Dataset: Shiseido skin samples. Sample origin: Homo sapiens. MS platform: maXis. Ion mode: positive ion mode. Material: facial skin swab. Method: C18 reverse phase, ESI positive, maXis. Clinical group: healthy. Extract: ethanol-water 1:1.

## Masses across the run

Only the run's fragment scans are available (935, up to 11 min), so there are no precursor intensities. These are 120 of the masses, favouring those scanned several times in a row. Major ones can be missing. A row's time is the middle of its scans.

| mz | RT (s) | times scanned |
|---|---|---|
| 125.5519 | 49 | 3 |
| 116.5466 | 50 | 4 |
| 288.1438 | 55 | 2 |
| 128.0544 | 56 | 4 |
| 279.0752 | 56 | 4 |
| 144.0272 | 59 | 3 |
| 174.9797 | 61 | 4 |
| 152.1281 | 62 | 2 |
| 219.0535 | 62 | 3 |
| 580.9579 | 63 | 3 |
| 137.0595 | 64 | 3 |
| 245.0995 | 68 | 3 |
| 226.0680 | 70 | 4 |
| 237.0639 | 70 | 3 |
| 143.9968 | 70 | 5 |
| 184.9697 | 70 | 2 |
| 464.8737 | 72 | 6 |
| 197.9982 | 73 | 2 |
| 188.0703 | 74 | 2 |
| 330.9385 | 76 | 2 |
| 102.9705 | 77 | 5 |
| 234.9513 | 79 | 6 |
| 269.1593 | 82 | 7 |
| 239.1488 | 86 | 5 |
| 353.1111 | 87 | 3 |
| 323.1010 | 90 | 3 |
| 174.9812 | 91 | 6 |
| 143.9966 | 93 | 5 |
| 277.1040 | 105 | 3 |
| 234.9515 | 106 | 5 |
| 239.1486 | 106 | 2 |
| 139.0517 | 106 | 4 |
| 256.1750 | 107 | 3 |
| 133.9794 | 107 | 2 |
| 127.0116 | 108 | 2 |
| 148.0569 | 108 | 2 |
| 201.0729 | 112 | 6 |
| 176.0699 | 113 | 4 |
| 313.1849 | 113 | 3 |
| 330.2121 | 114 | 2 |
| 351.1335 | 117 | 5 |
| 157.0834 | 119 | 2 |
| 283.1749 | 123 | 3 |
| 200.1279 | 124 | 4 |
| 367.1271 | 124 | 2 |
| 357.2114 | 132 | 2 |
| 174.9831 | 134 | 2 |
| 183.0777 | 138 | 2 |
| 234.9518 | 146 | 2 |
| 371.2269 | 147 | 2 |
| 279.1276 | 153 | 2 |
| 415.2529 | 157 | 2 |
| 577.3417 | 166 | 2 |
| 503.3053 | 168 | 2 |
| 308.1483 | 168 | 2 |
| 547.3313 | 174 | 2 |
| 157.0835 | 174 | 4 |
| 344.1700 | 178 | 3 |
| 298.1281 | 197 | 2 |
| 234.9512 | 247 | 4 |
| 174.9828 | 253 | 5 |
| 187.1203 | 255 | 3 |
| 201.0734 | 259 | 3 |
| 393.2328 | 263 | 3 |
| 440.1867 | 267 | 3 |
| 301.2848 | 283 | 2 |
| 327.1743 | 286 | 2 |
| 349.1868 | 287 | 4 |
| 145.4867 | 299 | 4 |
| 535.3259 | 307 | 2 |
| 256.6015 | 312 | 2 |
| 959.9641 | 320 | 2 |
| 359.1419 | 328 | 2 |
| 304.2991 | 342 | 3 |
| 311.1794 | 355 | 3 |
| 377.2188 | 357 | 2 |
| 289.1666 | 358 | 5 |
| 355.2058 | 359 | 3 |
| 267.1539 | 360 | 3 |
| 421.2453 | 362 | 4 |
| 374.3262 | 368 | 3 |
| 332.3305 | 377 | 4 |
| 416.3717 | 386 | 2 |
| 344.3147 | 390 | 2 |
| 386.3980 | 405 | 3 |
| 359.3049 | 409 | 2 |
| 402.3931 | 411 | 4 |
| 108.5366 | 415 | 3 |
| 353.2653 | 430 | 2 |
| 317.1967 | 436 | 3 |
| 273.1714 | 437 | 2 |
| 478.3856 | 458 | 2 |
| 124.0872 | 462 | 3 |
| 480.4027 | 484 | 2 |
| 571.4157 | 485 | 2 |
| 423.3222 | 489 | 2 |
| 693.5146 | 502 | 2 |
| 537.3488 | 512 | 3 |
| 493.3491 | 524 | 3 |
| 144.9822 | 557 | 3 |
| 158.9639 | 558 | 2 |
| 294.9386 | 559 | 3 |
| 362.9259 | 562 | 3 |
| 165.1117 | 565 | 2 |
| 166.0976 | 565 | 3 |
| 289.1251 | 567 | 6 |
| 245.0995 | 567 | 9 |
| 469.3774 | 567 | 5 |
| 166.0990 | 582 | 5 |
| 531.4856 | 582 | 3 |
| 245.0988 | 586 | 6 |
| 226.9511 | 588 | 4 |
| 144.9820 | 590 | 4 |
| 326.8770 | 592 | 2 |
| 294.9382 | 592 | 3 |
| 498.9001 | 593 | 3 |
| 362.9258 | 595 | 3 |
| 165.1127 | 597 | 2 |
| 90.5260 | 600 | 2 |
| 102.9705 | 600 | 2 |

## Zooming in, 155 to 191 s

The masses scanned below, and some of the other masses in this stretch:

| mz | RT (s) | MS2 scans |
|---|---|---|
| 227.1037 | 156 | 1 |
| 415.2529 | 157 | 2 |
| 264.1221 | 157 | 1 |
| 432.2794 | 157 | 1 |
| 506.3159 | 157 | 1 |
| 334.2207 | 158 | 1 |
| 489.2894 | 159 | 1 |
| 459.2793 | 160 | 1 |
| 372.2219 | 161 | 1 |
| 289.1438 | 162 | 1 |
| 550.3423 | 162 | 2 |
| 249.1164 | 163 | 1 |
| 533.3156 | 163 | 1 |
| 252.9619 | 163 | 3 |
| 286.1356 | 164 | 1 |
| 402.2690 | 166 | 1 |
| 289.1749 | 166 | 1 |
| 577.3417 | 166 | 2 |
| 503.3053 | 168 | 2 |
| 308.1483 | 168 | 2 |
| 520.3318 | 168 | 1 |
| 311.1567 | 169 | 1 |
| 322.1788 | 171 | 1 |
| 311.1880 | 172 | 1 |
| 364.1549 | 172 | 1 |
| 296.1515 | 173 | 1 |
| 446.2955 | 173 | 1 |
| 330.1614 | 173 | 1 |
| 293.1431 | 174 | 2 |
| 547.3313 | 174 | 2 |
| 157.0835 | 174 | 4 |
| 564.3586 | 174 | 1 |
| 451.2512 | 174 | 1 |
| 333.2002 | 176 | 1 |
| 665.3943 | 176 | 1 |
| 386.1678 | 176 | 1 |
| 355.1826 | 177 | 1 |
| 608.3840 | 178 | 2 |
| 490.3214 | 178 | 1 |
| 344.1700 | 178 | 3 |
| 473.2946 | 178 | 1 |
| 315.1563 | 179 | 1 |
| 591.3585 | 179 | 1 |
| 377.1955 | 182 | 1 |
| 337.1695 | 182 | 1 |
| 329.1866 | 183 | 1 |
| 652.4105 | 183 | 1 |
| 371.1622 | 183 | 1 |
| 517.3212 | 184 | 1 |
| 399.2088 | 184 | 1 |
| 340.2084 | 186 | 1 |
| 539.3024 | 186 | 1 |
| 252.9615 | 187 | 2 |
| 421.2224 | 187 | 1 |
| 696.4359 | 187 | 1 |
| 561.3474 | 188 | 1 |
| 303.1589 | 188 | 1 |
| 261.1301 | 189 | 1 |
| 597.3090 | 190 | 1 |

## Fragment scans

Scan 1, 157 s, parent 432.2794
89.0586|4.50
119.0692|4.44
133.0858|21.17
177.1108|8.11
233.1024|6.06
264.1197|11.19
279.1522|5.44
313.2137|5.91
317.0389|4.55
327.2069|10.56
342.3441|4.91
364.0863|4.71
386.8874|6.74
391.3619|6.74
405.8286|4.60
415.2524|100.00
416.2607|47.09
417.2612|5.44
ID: [M+NH4]+ of C18H38O10, probably Nonaethylene glycol, OCCOCCOCCOCCOCCOCCOCCOCCOCCO. This scan alone may not settle the call. Estimated probability 0.81.
Possible structures for C18H38O10 [M+NH4]+ (probability):
  Nonaethylene glycol, OCCOCCOCCOCCOCCOCCOCCOCCOCCO, p=81%
  other, p=19%

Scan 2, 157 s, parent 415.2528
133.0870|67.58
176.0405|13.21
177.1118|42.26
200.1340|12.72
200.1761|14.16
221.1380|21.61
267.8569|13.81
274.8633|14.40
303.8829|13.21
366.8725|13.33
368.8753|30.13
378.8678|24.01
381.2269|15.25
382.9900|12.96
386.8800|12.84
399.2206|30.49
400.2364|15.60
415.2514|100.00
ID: Elutes with scan 1, and the two masses fit one molecule, C18H38O10, as [M+NH4]+ there and [M+H]+ here. Tentatively Nonaethylene glycol, OCCOCCOCCOCCOCCOCCOCCOCCOCCO (C18H38O10, [M+H]+). Some main peaks are unassigned, so the spectrum may be mixed.

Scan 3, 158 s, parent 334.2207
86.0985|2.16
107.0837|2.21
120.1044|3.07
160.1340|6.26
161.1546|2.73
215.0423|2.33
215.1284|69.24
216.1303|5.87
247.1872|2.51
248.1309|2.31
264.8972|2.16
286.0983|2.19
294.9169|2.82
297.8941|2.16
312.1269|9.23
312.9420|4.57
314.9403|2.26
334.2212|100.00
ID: Candidate ion formulas, none certain: C16H32NO6+ 0.19.

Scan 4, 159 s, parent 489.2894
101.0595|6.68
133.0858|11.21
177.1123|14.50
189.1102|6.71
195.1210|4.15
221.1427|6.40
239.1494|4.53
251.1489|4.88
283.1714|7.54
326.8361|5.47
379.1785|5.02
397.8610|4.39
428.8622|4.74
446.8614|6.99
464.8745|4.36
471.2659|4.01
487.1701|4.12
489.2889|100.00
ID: Ion formula probably C21H45O12+. This scan alone may not settle the call.

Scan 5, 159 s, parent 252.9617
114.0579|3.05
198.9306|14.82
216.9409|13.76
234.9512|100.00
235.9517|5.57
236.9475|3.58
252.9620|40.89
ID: Likely inorganic or metal-containing ion. Estimated probability 0.80.

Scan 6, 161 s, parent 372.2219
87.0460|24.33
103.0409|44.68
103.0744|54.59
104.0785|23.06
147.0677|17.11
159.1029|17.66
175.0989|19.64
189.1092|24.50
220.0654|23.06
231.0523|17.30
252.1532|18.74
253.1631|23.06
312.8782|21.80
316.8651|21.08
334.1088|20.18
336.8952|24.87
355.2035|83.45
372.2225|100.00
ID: Low-mass fragments fit 87.0460 C4H7O2+.

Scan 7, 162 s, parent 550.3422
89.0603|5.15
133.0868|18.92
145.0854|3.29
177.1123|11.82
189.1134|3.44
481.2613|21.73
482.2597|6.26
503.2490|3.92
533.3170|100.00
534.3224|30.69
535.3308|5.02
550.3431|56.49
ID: Likely formula C23H48O13 ([M+NH4]+, ion C23H52NO13+). Estimated probability 0.87. Likely class: Glycerolipids.
Possible structures for C23H48O13 [M+NH4]+ (probability):
  OCCOCCOCCOCCOCCOCC(O)COCCOCCOCCOCCOCCO (in silico), p=9%
  OCCOCCOCCOCCOCCOCCOCC(O)COCCOCCOCCOCCO (in silico), p=4%
  other, p=87%

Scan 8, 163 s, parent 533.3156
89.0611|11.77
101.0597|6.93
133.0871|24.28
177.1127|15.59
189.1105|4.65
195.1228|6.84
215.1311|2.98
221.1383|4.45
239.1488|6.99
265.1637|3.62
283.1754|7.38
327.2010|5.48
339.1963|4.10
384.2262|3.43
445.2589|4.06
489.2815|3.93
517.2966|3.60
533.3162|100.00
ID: Elutes with scan 7, and the two masses fit one molecule, C23H48O13, as [M+NH4]+ there and [M+H]+ here. That would make the ion C23H49O13+.

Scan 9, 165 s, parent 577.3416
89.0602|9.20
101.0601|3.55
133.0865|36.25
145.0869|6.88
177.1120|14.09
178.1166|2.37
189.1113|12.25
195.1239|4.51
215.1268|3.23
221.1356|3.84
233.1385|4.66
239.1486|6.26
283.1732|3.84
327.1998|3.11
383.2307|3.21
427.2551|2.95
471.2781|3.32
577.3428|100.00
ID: Likely formula C25H52O14 ([M+H]+, ion C25H53O14+). Estimated probability 0.79.

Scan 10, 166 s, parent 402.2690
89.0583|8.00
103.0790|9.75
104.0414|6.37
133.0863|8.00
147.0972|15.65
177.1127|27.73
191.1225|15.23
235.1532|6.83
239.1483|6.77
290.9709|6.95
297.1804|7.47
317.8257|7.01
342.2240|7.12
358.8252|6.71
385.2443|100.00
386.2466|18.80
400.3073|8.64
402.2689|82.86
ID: Likely formula C17H36O9 ([M+NH4]+, ion C17H40NO9+). This scan alone may not settle the call. Estimated probability 0.92.
Possible structures for C17H36O9 [M+NH4]+ (probability):
  COCCOCCOCCOCCOCCOCCOCCOCCO, p=47%
  other, p=53%

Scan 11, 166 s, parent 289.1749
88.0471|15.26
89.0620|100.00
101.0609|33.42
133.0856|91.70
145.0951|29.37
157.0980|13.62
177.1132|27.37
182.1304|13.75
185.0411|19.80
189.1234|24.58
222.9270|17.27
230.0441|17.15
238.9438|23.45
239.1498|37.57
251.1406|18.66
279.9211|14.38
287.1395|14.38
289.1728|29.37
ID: No confident match or formula.

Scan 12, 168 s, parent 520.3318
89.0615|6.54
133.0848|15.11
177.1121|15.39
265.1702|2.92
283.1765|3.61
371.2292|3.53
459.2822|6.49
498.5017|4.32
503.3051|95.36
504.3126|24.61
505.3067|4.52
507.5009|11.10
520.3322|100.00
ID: [M+NH4]+ of C22H46O12, probably undecaethylene glycol, OCCOCCOCCOCCOCCOCCOCCOCCOCCOCCOCCO. Estimated probability 0.83.
Possible structures for C22H46O12 [M+NH4]+ (probability):
  undecaethylene glycol, OCCOCCOCCOCCOCCOCCOCCOCCOCCOCCOCCO, p=83%
  other, p=17%

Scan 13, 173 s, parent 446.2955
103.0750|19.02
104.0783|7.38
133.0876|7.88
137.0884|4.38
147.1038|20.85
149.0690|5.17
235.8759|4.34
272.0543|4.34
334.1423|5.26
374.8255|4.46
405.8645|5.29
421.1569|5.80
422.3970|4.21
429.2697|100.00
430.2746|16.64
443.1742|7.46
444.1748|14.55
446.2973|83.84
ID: Ion formula C19H44NO10+; adduct and structure open. This scan alone may not settle the call. Estimated probability 0.95.

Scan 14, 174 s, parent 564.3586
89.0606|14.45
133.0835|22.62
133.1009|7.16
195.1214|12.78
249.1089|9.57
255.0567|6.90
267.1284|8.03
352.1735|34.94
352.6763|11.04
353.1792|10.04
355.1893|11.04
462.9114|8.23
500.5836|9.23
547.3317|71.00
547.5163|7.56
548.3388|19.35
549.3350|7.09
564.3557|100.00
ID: Ion formula C24H54NO13+; adduct and structure open. This scan alone may not settle the call.

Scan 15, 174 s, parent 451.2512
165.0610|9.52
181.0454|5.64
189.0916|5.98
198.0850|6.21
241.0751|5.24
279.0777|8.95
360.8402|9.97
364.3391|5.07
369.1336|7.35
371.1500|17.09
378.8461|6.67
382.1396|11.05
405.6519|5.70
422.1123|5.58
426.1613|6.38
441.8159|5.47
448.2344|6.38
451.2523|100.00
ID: Ion formula probably C19H40NaO10+. This ion alone may not settle the call.

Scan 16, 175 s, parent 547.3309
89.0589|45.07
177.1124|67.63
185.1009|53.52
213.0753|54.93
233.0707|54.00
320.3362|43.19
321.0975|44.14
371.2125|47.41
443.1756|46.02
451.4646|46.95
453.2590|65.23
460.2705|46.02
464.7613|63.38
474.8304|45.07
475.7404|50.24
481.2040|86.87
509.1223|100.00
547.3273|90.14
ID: Ion formula probably C24H51O13+. This scan alone may not settle the call. Some main peaks are unassigned, so the spectrum may be mixed.

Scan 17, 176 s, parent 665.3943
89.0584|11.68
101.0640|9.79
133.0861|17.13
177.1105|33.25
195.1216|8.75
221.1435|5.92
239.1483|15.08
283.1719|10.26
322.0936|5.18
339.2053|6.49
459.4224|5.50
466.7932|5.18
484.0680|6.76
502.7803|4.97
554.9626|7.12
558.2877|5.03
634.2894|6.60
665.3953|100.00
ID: Ion formula probably C29H61O16+. This ion alone may not settle the call.

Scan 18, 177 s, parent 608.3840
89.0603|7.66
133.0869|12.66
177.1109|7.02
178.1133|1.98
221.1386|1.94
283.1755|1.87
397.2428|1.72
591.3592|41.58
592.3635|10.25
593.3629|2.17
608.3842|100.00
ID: [M+NH4]+ of C26H54O14, probably HO-PEG13-OH, OCCOCCOCCOCCOCCOCCOCCOCCOCCOCCOCCOCCOCCO. Estimated probability 0.83. Likely class: Organooxygen compounds.
Possible structures for C26H54O14 [M+NH4]+ (probability):
  HO-PEG13-OH, OCCOCCOCCOCCOCCOCCOCCOCCOCCOCCOCCOCCOCCO, p=83%
  other, p=17%

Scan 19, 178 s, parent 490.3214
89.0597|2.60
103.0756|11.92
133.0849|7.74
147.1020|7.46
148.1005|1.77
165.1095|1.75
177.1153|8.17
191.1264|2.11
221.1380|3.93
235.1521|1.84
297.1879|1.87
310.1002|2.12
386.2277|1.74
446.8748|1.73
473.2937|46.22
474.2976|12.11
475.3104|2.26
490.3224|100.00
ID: Tentatively COCCOCCOCCOCCOCCOCCOCCOCCOCCOCCO (C21H44O11, [M+NH4]+). Estimated probability 0.63. Likely class: Organooxygen compounds.
Possible structures for C21H44O11 [M+NH4]+ (probability):
  COCCOCCOCCOCCOCCOCCOCCOCCOCCOCCO, p=63%
  other, p=37%

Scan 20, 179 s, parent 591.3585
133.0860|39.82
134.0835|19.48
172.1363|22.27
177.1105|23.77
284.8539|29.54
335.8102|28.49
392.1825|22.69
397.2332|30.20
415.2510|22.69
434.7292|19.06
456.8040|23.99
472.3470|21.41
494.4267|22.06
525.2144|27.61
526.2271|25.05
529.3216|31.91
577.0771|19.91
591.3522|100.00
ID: Elutes with scan 18, and together they fit one molecule, C26H54O14, as [M+NH4]+ there and [M+H]+ here. [M+H]+ of C26H54O14; a weak lead is HO-PEG13-OH, OCCOCCOCCOCCOCCOCCOCCOCCOCCOCCOCCOCCOCCO or something close to it. Some main peaks are unassigned, so the spectrum may be mixed.

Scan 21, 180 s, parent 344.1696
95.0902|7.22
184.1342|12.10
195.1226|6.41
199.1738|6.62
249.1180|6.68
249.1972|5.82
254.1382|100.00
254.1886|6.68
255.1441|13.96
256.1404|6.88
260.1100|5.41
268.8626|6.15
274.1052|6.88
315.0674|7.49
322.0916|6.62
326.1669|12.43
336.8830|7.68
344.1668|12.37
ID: Candidate ion formulas, none certain: C16H26NO7+ 0.23.

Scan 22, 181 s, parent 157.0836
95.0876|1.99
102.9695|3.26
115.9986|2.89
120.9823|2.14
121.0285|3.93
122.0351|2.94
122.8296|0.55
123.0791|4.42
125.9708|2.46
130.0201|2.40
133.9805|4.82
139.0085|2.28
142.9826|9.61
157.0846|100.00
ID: Likely inorganic or metal-containing ion. This scan alone may not settle the call. Estimated probability 0.66.

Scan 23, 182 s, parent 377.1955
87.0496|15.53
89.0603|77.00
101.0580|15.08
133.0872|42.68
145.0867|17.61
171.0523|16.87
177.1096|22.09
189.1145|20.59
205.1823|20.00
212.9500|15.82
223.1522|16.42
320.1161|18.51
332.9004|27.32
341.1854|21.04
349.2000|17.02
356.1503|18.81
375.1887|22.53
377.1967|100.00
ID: Neutral losses: CO to 349.2000. Low-mass fragments fit 89.0603 C4H9O2+.

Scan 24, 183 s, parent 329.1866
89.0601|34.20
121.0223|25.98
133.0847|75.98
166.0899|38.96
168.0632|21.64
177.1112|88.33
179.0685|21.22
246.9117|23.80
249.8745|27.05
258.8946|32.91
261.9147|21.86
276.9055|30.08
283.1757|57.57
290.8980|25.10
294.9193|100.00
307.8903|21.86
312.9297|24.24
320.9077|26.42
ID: Ion formula probably C19H25N2O3+. This scan alone may not settle the call. Some main peaks are unassigned, so the spectrum may be mixed.

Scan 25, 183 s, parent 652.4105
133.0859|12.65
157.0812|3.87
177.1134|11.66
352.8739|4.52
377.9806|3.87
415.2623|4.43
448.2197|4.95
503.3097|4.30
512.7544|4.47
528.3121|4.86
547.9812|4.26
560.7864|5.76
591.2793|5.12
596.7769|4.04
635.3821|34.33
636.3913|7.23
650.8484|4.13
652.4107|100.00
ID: Ion formula C28H62NO15+; adduct and structure open. This scan alone may not settle the call.

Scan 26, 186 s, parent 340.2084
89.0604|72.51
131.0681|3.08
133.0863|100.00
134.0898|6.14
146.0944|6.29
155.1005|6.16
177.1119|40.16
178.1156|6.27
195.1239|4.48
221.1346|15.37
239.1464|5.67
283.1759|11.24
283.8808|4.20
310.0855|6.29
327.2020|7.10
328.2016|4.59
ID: Candidate ion formulas, none certain: C18H30NO5+ 0.10. Low-mass fragments fit 89.0604 C4H9O2+.

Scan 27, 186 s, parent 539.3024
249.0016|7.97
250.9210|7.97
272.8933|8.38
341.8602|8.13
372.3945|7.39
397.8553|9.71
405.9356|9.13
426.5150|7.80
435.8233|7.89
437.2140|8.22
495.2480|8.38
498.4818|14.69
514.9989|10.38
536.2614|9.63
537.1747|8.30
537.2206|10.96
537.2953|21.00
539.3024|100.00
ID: Ion formula C23H48NaO12+; adduct and structure open. This ion alone may not settle the call.

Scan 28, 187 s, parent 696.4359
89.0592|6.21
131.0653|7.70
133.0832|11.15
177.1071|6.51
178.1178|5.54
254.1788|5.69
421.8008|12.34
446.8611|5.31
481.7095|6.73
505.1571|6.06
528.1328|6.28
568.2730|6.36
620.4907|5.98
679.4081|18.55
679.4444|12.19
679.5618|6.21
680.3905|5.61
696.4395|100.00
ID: Ion formula probably C30H66NO16+. This scan alone may not settle the call.

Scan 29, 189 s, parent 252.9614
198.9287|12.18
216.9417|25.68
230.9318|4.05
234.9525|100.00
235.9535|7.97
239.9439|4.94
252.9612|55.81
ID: Likely inorganic or metal-containing ion. Estimated probability 0.80.

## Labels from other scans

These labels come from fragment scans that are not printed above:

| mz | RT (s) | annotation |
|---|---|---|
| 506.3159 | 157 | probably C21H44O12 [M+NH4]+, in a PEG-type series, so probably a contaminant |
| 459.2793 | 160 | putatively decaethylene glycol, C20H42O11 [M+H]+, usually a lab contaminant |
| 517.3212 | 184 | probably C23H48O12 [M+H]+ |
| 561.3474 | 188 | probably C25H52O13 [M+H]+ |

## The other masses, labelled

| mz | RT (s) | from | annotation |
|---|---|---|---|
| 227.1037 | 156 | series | probably an ethoxylated polymer, in a series with steps of C2H4O |
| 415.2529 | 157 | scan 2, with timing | probably [M+H]+ of the molecule that gives 432.2794 (likely Nonaethylene glycol), usually a lab contaminant |
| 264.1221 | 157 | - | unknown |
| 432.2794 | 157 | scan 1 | likely Nonaethylene glycol, C18H38O10 [M+NH4]+, usually a lab contaminant |
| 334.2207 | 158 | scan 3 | unknown |
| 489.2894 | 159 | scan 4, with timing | probably [M+H]+ of the molecule that gives 506.3159 (C21H44O12), in a PEG-type series, so probably a contaminant |
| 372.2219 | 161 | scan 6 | unknown |
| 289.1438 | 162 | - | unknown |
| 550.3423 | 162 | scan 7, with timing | probably [M+NH4]+ of the molecule that gives 533.3156 (C23H48O13) |
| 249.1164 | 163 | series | probably an ethoxylated polymer, in a series with steps of C2H4O |
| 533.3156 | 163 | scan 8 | probably C23H48O13 [M+H]+ |
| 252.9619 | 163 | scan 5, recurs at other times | probably an inorganic or metal-containing ion (perhaps background, or a peak's tail) |
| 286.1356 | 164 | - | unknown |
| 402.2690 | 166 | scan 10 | probably C17H36O9 [M+NH4]+ |
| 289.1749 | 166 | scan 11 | unknown |
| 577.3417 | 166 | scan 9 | probably C25H52O14 [M+H]+ |
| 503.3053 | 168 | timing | probably [M+H]+ of the molecule that gives 520.3318 (likely undecaethylene glycol), usually a lab contaminant |
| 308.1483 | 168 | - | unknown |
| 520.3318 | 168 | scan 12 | likely undecaethylene glycol, C22H46O12 [M+NH4]+, usually a lab contaminant |
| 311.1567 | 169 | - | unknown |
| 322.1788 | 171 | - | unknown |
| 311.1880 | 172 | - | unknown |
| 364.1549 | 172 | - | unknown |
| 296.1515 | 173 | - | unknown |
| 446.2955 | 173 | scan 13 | probably C19H44NO10+ |
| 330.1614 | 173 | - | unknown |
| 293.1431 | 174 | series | probably an ethoxylated polymer, in a series with steps of C2H4O |
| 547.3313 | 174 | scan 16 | tentatively C24H51O13+ (the spectrum may be mixed), in a PEG-type series, so probably a contaminant |
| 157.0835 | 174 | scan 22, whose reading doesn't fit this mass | unknown |
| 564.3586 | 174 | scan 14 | probably C24H54NO13+, in a PEG-type series, so probably a contaminant |
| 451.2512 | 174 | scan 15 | tentatively C19H40NaO10+ |
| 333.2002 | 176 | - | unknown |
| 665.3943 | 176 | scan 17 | tentatively C29H61O16+ |
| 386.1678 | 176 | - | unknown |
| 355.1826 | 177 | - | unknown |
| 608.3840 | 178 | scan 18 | likely HO-PEG13-OH, C26H54O14 [M+NH4]+, usually a lab contaminant |
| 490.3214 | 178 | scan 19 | tentatively COCCOCCOCCOCCOCCOCCOCCOCCOCCOCCO, C21H44O11 [M+NH4]+, usually a lab contaminant |
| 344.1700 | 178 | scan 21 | unknown |
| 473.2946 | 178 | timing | probably [M+H]+ of the molecule that gives 490.3214 (tentatively COCCOCCOCCOCCOCCOCCOCCOCCOCCOCCO), usually a lab contaminant |
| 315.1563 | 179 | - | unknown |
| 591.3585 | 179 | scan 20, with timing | probably [M+H]+ of the molecule that gives 608.3840 (likely HO-PEG13-OH), usually a lab contaminant |
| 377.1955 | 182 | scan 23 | unknown |
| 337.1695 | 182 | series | probably an ethoxylated polymer, in a series with steps of C2H4O |
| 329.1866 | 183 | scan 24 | tentatively C19H25N2O3+ (the spectrum may be mixed) |
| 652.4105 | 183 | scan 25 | probably C28H62NO15+, in a PEG-type series, so probably a contaminant |
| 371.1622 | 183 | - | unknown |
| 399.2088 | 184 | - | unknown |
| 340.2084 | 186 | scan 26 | unknown |
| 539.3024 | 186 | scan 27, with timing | probably [M+Na]+ of the molecule that gives 517.3212 (C23H48O12) |
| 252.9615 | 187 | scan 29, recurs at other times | probably an inorganic or metal-containing ion (perhaps background, or a peak's tail) |
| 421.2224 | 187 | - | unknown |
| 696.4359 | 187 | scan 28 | tentatively C30H66NO16+, in a PEG-type series, so probably a contaminant |
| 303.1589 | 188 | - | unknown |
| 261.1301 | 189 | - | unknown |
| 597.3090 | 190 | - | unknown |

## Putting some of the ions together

- At 157 s, 2 masses probably come from one molecule, likely Nonaethylene glycol (C18H38O10), usually a lab contaminant: 432.2794 [M+NH4]+ and 415.2529 [M+H]+.
- At 157 s, 2 masses probably come from one molecule, C21H44O12, in a PEG-type series, so probably a contaminant: 506.3159 [M+NH4]+ and 489.2894 [M+H]+.
- At 163 s, 2 masses probably come from one molecule, C23H48O13: 533.3156 [M+H]+ and 550.3423 [M+NH4]+.
- At 168 s, 2 masses probably come from one molecule, likely undecaethylene glycol (C22H46O12), usually a lab contaminant: 520.3318 [M+NH4]+ and 503.3053 [M+H]+.
- At 178 s, 2 masses probably come from one molecule, likely HO-PEG13-OH (C26H54O14), usually a lab contaminant: 608.3840 [M+NH4]+ and 591.3585 [M+H]+.
- At 178 s, 2 masses probably come from one molecule, tentatively COCCOCCOCCOCCOCCOCCOCCOCCOCCOCCO (C21H44O11), usually a lab contaminant: 490.3214 [M+NH4]+ and 473.2946 [M+H]+.
- At 184 s, 2 masses probably come from one molecule, C23H48O12: 517.3212 [M+H]+ and 539.3024 [M+Na]+.